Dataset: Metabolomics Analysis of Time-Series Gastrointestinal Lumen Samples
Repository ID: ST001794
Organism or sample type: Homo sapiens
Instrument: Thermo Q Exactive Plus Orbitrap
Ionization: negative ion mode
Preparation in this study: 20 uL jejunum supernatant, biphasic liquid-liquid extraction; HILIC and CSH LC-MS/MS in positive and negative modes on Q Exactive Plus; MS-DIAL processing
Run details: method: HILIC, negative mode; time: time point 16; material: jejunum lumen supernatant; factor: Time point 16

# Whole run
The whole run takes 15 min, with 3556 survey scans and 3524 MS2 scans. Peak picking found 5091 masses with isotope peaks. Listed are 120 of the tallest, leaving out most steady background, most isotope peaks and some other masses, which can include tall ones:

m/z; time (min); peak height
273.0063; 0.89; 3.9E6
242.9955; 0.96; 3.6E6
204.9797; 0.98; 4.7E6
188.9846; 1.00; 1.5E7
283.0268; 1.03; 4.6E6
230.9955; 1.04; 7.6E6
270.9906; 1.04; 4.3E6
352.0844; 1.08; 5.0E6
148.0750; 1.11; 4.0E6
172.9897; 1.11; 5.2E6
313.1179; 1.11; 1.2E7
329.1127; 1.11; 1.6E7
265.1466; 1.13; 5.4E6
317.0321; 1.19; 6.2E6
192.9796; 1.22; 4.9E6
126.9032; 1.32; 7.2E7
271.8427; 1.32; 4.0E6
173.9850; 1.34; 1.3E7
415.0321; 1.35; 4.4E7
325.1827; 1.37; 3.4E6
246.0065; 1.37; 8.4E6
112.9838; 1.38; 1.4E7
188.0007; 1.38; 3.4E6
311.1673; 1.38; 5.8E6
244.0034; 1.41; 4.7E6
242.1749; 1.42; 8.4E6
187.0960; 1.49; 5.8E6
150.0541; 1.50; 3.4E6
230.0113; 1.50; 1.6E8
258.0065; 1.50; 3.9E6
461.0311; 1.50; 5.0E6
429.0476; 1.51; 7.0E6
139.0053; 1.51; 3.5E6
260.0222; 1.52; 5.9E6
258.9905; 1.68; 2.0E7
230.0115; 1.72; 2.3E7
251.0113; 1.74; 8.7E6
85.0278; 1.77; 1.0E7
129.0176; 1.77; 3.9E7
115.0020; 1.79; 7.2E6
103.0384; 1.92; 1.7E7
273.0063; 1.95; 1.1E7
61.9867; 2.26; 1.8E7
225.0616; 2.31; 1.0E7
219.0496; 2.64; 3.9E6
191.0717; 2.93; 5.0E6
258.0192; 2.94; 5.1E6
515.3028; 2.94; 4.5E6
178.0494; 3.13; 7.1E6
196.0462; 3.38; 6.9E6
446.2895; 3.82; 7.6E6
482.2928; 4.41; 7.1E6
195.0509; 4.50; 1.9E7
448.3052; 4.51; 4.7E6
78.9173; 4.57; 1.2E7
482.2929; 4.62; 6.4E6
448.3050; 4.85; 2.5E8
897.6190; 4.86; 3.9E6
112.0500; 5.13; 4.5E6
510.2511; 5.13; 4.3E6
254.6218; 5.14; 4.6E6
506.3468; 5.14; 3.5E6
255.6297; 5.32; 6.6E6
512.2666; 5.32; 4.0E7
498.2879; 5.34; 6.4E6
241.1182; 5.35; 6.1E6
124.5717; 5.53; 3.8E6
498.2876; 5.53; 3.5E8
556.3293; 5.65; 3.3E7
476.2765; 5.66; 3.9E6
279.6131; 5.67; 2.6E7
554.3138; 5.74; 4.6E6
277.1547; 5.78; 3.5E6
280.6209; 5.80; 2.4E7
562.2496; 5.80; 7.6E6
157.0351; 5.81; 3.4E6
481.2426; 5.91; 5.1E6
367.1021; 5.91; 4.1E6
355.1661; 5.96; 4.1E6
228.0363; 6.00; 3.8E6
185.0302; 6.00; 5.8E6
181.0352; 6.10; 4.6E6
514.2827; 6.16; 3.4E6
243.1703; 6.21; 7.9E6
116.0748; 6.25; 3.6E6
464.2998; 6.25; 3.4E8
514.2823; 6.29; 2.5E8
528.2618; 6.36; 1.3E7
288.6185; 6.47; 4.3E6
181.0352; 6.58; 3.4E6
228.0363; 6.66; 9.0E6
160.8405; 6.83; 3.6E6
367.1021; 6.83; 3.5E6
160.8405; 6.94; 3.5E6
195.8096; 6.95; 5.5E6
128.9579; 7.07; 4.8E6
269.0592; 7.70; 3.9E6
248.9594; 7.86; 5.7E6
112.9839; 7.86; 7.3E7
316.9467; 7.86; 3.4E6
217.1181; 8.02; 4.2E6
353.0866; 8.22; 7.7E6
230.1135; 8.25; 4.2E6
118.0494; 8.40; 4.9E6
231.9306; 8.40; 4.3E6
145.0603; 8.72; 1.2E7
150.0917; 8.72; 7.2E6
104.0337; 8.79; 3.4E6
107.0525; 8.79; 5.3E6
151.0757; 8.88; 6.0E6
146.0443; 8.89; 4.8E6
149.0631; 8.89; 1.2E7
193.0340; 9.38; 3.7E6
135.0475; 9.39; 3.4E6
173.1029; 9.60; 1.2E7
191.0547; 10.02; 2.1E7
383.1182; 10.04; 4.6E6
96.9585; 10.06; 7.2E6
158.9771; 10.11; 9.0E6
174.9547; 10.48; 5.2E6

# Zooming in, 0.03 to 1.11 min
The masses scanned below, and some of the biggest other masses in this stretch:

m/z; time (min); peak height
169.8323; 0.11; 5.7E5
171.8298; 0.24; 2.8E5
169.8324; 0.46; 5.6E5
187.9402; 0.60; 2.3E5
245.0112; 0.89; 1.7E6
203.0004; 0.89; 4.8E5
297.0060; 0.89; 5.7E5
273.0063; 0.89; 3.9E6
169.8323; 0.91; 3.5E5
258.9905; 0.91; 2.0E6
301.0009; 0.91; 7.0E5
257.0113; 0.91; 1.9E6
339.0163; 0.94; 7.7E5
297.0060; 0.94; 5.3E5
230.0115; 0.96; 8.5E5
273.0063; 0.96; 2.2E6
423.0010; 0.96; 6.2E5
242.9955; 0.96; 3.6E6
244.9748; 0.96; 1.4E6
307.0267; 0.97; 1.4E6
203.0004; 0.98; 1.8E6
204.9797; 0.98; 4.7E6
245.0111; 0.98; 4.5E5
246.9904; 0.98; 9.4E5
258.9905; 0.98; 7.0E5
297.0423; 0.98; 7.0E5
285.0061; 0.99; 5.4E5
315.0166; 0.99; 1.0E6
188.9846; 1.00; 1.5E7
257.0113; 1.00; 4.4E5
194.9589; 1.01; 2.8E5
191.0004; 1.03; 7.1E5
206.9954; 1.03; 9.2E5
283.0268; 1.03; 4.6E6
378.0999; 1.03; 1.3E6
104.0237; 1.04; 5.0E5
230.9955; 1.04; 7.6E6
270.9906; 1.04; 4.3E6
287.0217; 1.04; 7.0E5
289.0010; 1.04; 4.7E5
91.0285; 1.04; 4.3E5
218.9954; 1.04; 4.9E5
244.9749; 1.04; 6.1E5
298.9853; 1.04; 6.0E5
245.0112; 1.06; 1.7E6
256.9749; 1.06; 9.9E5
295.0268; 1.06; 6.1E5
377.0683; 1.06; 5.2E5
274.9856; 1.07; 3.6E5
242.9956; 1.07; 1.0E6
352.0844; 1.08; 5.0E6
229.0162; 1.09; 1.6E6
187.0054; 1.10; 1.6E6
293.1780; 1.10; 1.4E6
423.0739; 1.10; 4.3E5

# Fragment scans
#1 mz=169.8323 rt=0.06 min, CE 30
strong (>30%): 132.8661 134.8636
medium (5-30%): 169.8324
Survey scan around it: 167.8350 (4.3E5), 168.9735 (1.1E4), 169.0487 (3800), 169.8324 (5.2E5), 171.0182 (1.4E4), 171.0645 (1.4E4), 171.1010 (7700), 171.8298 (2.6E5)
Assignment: Likely inorganic or metal-containing ion. A better scan would help confirm this.

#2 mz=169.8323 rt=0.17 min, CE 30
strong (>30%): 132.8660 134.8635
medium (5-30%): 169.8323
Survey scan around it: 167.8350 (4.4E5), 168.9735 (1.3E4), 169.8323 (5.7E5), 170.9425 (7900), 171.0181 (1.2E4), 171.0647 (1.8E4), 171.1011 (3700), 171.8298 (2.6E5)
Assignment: Likely inorganic or metal-containing ion. A better scan would help confirm this.

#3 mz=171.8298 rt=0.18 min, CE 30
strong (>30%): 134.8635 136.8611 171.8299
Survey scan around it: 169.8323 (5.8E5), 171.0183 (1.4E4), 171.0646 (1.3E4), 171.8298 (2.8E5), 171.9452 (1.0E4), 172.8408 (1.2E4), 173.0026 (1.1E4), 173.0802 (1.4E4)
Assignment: Likely inorganic or metal-containing ion. A better scan would help confirm this.

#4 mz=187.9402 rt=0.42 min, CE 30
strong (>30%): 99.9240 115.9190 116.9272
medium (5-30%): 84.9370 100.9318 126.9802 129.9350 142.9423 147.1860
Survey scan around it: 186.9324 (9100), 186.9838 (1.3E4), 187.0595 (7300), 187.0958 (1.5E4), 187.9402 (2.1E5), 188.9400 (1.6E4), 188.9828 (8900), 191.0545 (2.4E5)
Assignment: Likely inorganic or metal-containing ion.

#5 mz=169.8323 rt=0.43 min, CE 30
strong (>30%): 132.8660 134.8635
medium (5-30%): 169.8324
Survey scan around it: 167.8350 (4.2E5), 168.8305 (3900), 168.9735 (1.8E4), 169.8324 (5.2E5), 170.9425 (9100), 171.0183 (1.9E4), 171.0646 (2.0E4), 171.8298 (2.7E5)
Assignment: Likely inorganic or metal-containing ion. A better scan would help confirm this.

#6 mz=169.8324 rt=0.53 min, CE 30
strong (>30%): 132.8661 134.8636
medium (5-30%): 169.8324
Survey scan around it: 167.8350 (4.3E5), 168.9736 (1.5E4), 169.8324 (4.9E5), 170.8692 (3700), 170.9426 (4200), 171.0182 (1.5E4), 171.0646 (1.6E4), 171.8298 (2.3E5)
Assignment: Likely inorganic or metal-containing ion. A better scan would help confirm this.

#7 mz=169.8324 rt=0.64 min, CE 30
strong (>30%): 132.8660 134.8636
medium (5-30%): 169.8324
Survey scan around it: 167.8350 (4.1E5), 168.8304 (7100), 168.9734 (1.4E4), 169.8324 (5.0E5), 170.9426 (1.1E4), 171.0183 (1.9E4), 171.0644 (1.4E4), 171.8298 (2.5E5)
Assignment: Likely inorganic or metal-containing ion. A better scan would help confirm this.

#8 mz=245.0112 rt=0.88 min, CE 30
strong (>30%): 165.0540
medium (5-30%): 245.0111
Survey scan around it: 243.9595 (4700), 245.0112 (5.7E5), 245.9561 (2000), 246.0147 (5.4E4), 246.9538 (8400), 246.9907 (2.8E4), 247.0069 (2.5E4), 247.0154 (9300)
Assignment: C9H9O6S-; most likely C9H10O6S as [M-H]-. No structure assigned. A better scan would help confirm this.
Possible structures for C9H10O6S [M-H]- (probability):
- Paeonol sulfate, COc1ccc(C(C)=O)c(OS(=O)(=O)O)c1 0.15
- ethyl 4-hydroxybenzoate sulfate, CCOC(=O)c1ccc(OS(=O)(=O)O)cc1 0.03
- something else 0.82
Peaks:
- 165.0540 = C9H9O3- (SO3 lost)
- 245.0111 = precursor

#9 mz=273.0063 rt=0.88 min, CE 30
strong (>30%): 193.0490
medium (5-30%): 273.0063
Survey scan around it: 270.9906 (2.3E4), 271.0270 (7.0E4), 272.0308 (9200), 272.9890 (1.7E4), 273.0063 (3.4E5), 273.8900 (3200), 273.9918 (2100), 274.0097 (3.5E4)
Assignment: C10H9O7S-; most likely C10H10O7S as [M-H]-. No structure assigned.
Peaks:
- 193.0490 = C10H9O4- (SO3 lost)
- 273.0063 = precursor

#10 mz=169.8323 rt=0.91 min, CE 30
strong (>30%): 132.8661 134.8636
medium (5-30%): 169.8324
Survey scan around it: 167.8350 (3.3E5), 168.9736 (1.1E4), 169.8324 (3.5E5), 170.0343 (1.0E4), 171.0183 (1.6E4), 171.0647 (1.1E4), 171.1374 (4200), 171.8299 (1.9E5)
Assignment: Likely inorganic or metal-containing ion. A better scan would help confirm this.

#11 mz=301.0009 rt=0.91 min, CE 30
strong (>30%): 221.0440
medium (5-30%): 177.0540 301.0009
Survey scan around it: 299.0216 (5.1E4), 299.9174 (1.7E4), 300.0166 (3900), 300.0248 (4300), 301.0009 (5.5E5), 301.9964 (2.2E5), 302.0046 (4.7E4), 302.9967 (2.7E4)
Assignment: C11H9O8S-; most likely C11H10O8S as [M-H]-. No structure assigned.
Peaks:
- 177.0540 = C10H9O3- (CO5S lost)
- 221.0440 = C11H9O5- (SO3 lost)
- 301.0009 = precursor

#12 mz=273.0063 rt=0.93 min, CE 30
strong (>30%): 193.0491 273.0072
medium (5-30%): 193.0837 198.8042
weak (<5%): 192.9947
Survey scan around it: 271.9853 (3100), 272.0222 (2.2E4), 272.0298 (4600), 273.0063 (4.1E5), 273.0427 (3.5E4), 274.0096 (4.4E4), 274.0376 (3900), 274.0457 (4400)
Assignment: C10H9O7S-; most likely C10H10O7S as [M-H]-. No structure assigned.
Peaks:
- 192.9947 = C9H5O3S- (CH4O4 lost)
- 193.0491 = C10H9O4- (SO3 lost)
- 273.0072 = precursor

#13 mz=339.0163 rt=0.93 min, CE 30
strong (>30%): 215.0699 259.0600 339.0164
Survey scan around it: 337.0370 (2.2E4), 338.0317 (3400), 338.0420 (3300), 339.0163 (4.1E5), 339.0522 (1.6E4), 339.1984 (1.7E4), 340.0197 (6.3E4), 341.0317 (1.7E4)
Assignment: Ion formula probably C14H11O8S-.
Peaks:
- 215.0699 = C13H11O3- (CO5S lost)
- 259.0600 = C14H11O5- (SO3 lost)
- 339.0164 = precursor

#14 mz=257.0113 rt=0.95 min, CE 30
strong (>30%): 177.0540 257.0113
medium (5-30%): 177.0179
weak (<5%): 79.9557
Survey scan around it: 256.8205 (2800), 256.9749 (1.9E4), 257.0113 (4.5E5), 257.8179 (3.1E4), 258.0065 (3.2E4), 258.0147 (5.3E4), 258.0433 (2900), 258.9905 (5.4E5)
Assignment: C10H9O6S-; most likely C10H10O6S as [M-H]-. No structure assigned.
Peaks:
- 177.0179 = C9H5O4- (CH4O2S lost)
- 177.0540 = C10H9O3- (SO3 lost)
- 257.0113 = precursor

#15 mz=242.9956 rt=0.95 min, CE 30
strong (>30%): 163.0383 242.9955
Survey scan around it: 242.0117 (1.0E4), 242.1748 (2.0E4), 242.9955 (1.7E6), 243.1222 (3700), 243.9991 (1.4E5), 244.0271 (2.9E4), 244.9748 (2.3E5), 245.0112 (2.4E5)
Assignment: C9H7O6S-; most likely C9H8O6S as [M-H]-. No structure assigned.
Peaks:
- 163.0383 = C9H7O3- (SO3 lost)
- 242.9955 = precursor

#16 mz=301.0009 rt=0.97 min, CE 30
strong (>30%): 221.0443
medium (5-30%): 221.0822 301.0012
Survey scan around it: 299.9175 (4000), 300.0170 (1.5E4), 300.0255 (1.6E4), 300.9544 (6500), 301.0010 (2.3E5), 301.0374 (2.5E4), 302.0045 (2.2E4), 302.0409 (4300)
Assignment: Ion formula probably C11H9O8S-.
Peaks:
- 221.0443 = C11H9O5- (SO3 lost)
- 301.0012 = precursor

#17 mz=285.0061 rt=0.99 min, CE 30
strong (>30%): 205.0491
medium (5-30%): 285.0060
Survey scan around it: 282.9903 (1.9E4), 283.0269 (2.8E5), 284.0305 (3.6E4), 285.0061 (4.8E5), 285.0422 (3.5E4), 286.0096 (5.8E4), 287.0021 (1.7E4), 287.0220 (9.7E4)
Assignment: C11H9O7S-; most likely C11H10O7S as [M-H]-. No structure assigned.
Peaks:
- 205.0491 = C11H9O4- (SO3 lost)
- 285.0060 = precursor

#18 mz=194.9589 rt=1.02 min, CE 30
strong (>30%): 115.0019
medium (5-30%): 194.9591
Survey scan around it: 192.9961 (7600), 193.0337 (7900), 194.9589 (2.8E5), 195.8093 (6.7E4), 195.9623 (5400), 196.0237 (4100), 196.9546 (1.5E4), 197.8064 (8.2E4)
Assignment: Ion formula probably C4H3O7S-.
Peaks:
- 115.0019 = C4H3O4- (SO3 lost)
- 194.9591 = precursor

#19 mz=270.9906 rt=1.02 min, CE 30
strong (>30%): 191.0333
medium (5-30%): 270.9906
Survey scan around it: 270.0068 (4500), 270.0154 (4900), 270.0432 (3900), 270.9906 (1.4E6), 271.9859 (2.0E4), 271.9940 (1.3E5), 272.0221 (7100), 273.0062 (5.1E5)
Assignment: Ion formula probably C10H7O7S-. A better scan would help confirm this.
Peaks:
- 191.0333 = C10H7O4- (SO3 lost)
- 270.9906 = precursor

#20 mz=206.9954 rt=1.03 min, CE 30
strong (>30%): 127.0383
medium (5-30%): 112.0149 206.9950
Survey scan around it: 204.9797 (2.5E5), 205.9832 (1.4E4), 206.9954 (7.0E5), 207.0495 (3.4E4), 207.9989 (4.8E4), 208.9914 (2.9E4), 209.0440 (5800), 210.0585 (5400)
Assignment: Ion formula probably C6H7O6S-. This ion alone may not settle the call.
Peaks:
- 112.0149 = C5H4O3-•
- 127.0383 = C6H7O3- (SO3 lost)
- 206.9950 = precursor

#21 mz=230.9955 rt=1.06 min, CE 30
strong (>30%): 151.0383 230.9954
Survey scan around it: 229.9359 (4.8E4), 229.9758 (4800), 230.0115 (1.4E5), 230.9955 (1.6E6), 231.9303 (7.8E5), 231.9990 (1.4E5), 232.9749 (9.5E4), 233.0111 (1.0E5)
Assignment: C8H7O6S-; most likely C8H8O6S as [M-H]-. No structure assigned.
Possible structures for C8H8O6S [M-H]- (probability):
- 2-[4-(sulfooxy)phenyl]acetic acid, O=C(O)Cc1ccc(OS(=O)(=O)O)cc1 0.19
- 3-Hydroxyphenylaceitic acid sulfate, O=C(O)Cc1cccc(OS(=O)(=O)O)c1 0.04
- something else 0.77
Peaks:
- 151.0383 = C8H7O3- (SO3 lost)
- 230.9954 = precursor

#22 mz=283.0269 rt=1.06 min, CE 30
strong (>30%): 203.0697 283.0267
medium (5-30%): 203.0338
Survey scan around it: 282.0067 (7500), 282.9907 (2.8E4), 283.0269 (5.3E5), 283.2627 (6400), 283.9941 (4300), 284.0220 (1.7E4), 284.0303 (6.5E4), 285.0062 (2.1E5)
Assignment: C12H11O6S-; most likely C12H12O6S as [M-H]-. No structure assigned.
Peaks:
- 203.0338 = C11H7O4- (CH4O2S lost)
- 203.0697 = C12H11O3- (SO3 lost)
- 283.0267 = precursor

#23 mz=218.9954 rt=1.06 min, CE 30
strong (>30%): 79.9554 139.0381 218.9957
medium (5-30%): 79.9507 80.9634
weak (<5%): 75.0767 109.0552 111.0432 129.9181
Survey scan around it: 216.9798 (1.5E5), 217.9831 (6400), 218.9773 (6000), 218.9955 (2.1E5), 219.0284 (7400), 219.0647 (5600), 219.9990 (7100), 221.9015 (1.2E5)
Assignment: C7H7O6S-; most likely C7H8O6S as [M-H]-. No structure assigned.
Possible structures for C7H8O6S [M-H]- (probability):
- 6-hydroxy-3-sulfocyclohexa-2,4-diene-1-carboxylic acid, O=C(O)C1C=C(S(=O)(=O)O)C=CC1O 0.08
- 2,2-dioxo-5-prop-2-enyl-1,3,2-dioxathiepane-4,7-dione, C=CCC1CC(=O)OS(=O)(=O)OC1=O 0.04
- something else 0.88
Peaks:
- 80.9634 = HO3S- (C7H6O3 lost)
- 111.0432 = C6H7O2- (CO4S lost)
- 139.0381 = C7H7O3- (SO3 lost)
- 218.9957 = precursor

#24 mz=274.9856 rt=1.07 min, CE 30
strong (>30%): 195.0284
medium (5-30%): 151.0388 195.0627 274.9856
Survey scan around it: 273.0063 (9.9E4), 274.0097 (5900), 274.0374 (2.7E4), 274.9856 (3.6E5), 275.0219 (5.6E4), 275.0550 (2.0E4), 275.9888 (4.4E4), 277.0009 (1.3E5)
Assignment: C9H7O8S-; most likely C9H8O8S as [M-H]-. No structure assigned.
Possible structures for C9H8O8S [M-H]- (probability):
- 3-[4-hydroxy-3-(sulfooxy)phenyl]-2-oxopropanoic acid, O=C(O)C(=O)Cc1ccc(O)c(OS(=O)(=O)O)c1 0.13
- 3-(4,5-dihydroxy-2-sulfooxyphenyl)prop-2-enoic acid, O=C(O)C=Cc1cc(O)c(O)cc1OS(=O)(=O)O 0.03
- something else 0.84
Peaks:
- 151.0388 = C8H7O3- (CO5S lost)
- 195.0284 = C9H7O5- (SO3 lost)
- 274.9856 = precursor

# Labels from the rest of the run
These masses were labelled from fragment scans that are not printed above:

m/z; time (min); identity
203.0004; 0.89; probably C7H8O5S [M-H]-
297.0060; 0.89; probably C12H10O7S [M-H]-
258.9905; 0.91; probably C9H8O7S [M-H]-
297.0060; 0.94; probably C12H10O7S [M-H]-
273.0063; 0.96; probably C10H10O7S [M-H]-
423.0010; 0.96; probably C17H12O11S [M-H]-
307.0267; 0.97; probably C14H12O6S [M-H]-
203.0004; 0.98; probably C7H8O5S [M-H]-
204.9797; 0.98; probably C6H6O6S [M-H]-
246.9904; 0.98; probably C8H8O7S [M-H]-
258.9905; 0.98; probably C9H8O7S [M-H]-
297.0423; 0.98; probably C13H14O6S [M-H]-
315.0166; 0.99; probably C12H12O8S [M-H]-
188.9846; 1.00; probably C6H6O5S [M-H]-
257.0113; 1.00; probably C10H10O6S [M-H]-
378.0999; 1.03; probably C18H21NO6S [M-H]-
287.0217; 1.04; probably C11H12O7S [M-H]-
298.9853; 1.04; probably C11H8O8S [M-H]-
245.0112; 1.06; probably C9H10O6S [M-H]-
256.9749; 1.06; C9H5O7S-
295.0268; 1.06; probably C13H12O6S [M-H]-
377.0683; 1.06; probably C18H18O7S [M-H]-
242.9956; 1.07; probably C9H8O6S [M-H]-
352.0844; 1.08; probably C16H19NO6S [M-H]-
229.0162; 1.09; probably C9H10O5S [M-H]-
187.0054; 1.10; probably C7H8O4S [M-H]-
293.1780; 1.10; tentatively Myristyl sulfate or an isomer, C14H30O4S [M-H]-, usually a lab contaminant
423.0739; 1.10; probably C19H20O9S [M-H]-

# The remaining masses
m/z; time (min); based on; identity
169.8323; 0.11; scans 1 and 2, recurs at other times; probably an inorganic or metal-containing ion (perhaps background, or a peak's tail)
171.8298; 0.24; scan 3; probably an inorganic or metal-containing ion
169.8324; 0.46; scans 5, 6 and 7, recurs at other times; probably an inorganic or metal-containing ion (perhaps background, or a peak's tail)
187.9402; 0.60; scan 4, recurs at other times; probably an inorganic or metal-containing ion (perhaps background, or a peak's tail)
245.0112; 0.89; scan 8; probably C9H10O6S [M-H]-
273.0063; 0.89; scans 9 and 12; probably C10H10O7S [M-H]-
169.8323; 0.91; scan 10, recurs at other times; probably an inorganic or metal-containing ion (perhaps background, or a peak's tail)
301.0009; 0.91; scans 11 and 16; probably C11H10O8S [M-H]-
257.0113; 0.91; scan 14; probably C10H10O6S [M-H]-
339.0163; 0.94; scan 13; tentatively C14H11O8S-
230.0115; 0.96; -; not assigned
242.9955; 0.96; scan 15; probably C9H8O6S [M-H]-
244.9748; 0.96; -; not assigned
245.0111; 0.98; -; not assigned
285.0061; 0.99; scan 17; probably C11H10O7S [M-H]-
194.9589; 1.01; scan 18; tentatively C4H3O7S-
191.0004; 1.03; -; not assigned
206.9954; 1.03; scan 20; tentatively C6H7O6S-
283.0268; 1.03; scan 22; probably C12H12O6S [M-H]-
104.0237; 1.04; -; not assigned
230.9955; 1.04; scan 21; probably C8H8O6S [M-H]-
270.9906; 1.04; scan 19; tentatively C10H7O7S-
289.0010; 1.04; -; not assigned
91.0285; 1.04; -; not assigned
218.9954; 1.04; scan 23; probably C7H8O6S [M-H]-
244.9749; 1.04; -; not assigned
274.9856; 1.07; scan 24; probably C9H8O8S [M-H]-